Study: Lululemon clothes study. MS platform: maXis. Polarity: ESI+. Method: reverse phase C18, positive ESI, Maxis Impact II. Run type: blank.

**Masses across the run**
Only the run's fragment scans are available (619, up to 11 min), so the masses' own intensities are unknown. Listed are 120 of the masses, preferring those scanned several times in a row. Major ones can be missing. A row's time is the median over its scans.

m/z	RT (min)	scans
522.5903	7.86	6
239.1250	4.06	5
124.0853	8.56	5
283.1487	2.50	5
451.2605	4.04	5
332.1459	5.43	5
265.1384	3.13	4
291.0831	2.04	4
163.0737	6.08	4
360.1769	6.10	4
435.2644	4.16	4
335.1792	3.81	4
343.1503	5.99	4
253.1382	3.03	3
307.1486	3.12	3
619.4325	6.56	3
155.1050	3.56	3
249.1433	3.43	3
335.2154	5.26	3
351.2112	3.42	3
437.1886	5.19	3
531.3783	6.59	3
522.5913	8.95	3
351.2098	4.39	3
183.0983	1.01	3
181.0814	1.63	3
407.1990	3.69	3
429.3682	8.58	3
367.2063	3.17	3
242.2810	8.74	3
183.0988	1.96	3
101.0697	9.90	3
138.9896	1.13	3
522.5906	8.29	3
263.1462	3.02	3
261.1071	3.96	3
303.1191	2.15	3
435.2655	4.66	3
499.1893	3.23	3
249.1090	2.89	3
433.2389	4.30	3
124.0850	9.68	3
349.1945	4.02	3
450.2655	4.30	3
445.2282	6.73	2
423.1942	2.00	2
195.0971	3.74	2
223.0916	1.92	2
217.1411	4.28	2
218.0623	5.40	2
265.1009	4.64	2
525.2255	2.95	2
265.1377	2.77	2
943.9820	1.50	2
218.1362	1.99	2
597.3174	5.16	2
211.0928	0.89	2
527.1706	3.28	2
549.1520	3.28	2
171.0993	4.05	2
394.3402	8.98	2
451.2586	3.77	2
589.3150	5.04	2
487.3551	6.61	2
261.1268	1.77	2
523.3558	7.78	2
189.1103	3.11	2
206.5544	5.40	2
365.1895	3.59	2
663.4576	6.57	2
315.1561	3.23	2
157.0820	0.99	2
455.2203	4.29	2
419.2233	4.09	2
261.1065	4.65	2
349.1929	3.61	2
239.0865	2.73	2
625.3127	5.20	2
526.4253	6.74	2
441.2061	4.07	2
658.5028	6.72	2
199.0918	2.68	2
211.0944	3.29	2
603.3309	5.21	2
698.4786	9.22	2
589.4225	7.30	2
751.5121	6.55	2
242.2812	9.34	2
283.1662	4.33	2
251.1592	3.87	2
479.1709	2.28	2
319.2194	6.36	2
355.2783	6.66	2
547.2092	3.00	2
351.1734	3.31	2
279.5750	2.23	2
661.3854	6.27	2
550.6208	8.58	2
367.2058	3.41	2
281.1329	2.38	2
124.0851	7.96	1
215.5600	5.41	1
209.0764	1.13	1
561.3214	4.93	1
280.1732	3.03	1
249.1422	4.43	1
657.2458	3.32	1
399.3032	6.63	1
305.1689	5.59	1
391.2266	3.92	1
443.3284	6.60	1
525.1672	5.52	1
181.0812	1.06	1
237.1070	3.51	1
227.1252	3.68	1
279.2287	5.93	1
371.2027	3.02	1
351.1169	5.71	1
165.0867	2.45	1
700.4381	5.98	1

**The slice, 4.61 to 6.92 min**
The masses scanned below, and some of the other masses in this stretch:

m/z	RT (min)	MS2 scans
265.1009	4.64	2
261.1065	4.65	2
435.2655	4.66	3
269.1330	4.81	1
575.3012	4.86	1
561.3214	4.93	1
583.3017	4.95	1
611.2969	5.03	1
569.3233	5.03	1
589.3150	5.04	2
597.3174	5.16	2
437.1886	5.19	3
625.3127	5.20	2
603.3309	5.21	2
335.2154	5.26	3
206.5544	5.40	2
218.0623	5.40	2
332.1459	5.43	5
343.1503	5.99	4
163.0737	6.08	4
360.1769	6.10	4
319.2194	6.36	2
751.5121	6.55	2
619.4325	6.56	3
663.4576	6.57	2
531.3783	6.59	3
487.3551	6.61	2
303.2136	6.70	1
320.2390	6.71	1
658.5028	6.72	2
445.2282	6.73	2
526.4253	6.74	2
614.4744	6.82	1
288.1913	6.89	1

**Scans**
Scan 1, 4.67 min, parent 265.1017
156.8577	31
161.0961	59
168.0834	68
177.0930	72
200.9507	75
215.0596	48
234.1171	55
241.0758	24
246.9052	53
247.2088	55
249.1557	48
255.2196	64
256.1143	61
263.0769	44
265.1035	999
Tentative composition C12H18NaO5+. This ion alone may not settle the call.

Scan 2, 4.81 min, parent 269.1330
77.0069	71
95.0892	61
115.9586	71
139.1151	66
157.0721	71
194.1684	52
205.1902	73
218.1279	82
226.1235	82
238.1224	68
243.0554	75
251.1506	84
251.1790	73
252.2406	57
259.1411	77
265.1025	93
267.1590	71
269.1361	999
Tentative composition C12H22NaO5+. This ion alone may not settle the call.

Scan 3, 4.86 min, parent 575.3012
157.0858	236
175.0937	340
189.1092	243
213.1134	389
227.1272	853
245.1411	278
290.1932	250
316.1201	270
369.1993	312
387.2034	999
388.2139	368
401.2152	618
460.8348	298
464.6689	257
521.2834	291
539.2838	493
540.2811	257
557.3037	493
Tentative composition C28H47O12+.
Peak formulas, by exact mass: m/z 539.2838 C28H43O10+ (loss of 2 H2O); m/z 401.2152 C20H33O8+ (loss of C8H14O4); m/z 387.2034 C19H31O8+ (loss of C9H16O4); m/z 245.1411 C12H21O5+; m/z 227.1272 C12H19O4+; m/z 213.1134 C11H17O4+; m/z 157.0858 C8H13O3+

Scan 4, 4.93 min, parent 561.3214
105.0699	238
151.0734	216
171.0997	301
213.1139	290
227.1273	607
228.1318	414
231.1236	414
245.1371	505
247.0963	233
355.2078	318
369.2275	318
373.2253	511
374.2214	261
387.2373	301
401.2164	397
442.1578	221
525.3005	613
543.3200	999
Tentative composition C28H49O11+. A better scan would help confirm this. Confidence 0.69.
Peak formulas, by exact mass: m/z 543.3200 C28H47O10+ (loss of H2O); m/z 525.3005 C28H45O9+ (loss of 2 H2O); m/z 401.2164 C20H33O8+ (loss of C8H16O3); m/z 387.2373 C20H35O7+ (loss of C8H14O4); m/z 373.2253 C19H33O7+ (loss of C9H16O4); m/z 369.2275 C20H33O6+ (loss of C8H16O5); m/z 355.2078 C19H31O6+; m/z 247.0963 C14H15O4+; m/z 245.1371 C12H21O5+; m/z 231.1236 C11H19O5+; m/z 227.1273 C12H19O4+; m/z 213.1139 C11H17O4+; m/z 171.0997 C9H15O3+; m/z 105.0699 C8H9+

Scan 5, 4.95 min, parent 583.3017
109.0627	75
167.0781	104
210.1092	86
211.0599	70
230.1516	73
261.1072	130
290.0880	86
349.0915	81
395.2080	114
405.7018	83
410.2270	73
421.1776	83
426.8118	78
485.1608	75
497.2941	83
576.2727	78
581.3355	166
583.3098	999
Tentative composition C28H48NaO11+. This ion alone may not settle the call.

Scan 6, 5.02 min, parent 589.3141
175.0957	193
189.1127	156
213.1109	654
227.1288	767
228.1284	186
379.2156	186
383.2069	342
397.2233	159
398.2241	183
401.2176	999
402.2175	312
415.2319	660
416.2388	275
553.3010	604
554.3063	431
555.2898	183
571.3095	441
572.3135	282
Tentative composition C29H49O12+.
Peak formulas, by exact mass: m/z 571.3095 C29H47O11+ (loss of H2O); m/z 553.3010 C29H45O10+ (loss of 2 H2O); m/z 415.2319 C21H35O8+ (loss of C8H14O4); m/z 401.2176 C20H33O8+ (loss of C9H16O4); m/z 397.2233 C21H33O7+ (loss of C8H16O5); m/z 383.2069 C20H31O7+; m/z 379.2156 C21H31O6+; m/z 227.1288 C12H19O4+; m/z 213.1109 C11H17O4+; m/z 189.1127 C9H17O4+; m/z 175.0957 C8H15O4+

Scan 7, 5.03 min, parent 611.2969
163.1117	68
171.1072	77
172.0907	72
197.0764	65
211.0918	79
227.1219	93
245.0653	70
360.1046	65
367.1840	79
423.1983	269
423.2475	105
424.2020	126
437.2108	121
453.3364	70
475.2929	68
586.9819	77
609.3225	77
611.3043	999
Tentative composition C29H48NaO12+.
Peak formulas, by exact mass: m/z 611.3043 C29H48NaO12+ (precursor); m/z 437.2108 C21H34NaO8+ (loss of C8H14O4); m/z 211.0918 C9H16NaO4+; m/z 197.0764 C8H14NaO4+; m/z 163.1117 C11H15O+

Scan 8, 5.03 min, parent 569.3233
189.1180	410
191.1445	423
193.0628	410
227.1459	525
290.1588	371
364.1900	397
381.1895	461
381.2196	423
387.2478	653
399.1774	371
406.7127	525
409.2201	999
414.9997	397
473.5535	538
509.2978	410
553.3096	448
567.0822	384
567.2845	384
Tentative composition C28H50NaO10+. This ion alone may not settle the call. Much of the strong signal is not assigned to this ion.

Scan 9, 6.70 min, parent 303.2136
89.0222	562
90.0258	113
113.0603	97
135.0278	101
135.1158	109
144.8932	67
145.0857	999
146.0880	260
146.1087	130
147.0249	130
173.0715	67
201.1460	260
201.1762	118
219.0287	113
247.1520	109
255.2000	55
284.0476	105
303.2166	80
[M+H]+ of C16H30O5; best candidate, uncertain: dibutyl 2-butoxybutanedioate, CCCCOC(=O)CC(OCCCC)C(=O)OCCCC. A better scan would help confirm this. Confidence 0.64.
Possible structures for C16H30O5 [M+H]+ (probability): dibutyl 2-butoxybutanedioate, CCCCOC(=O)CC(OCCCC)C(=O)OCCCC: 0.64; something else: 0.36
Peak formulas, by exact mass: m/z 303.2166 C16H31O5+ (precursor); m/z 247.1520 C12H23O5+ (loss of C4H8); m/z 145.0857 C7H13O3+ (loss of C9H18O2); m/z 135.1158 C10H15+; m/z 135.0278 C4H7O5+ (loss of C12H24); m/z 113.0603 C6H9O2+ (loss of C10H22O3); m/z 89.0222 C3H5O3+

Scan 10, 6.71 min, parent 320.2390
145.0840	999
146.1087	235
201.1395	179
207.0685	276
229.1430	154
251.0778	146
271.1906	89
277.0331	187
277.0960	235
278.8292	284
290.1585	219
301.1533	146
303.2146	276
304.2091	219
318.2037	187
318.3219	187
Appears at about the same time as scan 9, and together they fit one molecule, C16H30O5, as [M+H]+ there and [M+NH4]+ here. That would make the ion C16H34NO5+.

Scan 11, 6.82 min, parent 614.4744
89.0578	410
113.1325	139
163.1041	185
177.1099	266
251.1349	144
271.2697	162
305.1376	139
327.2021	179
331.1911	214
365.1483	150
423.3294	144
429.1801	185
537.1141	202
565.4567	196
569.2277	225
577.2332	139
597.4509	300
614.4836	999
Neutral losses: NH3 to 597.4509. By mass alone: 113.1325 C8H17+. No confident formula. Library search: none.

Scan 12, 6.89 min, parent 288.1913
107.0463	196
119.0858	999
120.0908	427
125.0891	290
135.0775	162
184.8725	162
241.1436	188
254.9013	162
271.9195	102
Ranked ion formulas (unconfirmed): C13H26N3O4+, score 0.10. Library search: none.

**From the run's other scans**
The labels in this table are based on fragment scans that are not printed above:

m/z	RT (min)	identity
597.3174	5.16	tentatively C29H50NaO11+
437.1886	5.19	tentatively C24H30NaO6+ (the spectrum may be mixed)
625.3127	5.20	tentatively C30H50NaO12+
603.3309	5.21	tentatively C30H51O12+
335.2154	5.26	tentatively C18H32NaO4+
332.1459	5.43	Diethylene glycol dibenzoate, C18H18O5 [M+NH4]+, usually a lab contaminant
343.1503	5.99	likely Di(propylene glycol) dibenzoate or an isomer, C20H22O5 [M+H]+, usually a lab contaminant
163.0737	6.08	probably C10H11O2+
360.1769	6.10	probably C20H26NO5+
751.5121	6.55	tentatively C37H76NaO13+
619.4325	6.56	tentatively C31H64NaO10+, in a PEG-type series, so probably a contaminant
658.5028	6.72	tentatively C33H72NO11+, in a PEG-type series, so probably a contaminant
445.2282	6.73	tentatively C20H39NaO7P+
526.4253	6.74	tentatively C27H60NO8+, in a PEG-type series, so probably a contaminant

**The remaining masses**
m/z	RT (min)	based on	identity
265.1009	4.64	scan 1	tentatively C12H18NaO5+
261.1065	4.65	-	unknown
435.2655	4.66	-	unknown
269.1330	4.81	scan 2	tentatively C12H22NaO5+
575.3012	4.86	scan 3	tentatively C28H47O12+
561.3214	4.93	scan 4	tentatively C28H49O11+
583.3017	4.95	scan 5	tentatively C28H48NaO11+
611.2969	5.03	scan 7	tentatively C29H48NaO12+
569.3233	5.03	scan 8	tentatively C28H50NaO10+ (the spectrum may be mixed)
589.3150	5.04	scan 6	tentatively C29H49O12+
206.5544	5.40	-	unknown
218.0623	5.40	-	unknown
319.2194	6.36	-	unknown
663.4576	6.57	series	likely an ethoxylated polymer, in a series 44.026 Da apart in neutral mass
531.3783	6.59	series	likely an ethoxylated polymer, in a series 44.026 Da apart in neutral mass
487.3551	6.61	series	likely an ethoxylated polymer, in a series 44.026 Da apart in neutral mass
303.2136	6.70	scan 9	tentatively dibutyl 2-butoxybutanedioate, C16H30O5 [M+H]+, usually a lab contaminant
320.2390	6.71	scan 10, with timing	probably [M+NH4]+ of the molecule that gives 303.2136 (tentatively dibutyl 2-butoxybutanedioate), usually a lab contaminant
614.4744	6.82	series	likely an ethoxylated polymer, in a series 44.026 Da apart in neutral mass
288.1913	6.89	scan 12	unknown

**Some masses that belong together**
- At 6.70 min, 2 masses probably come from one molecule, tentatively dibutyl 2-butoxybutanedioate (C16H30O5), usually a lab contaminant: 303.2136 [M+H]+ and 320.2390 [M+NH4]+.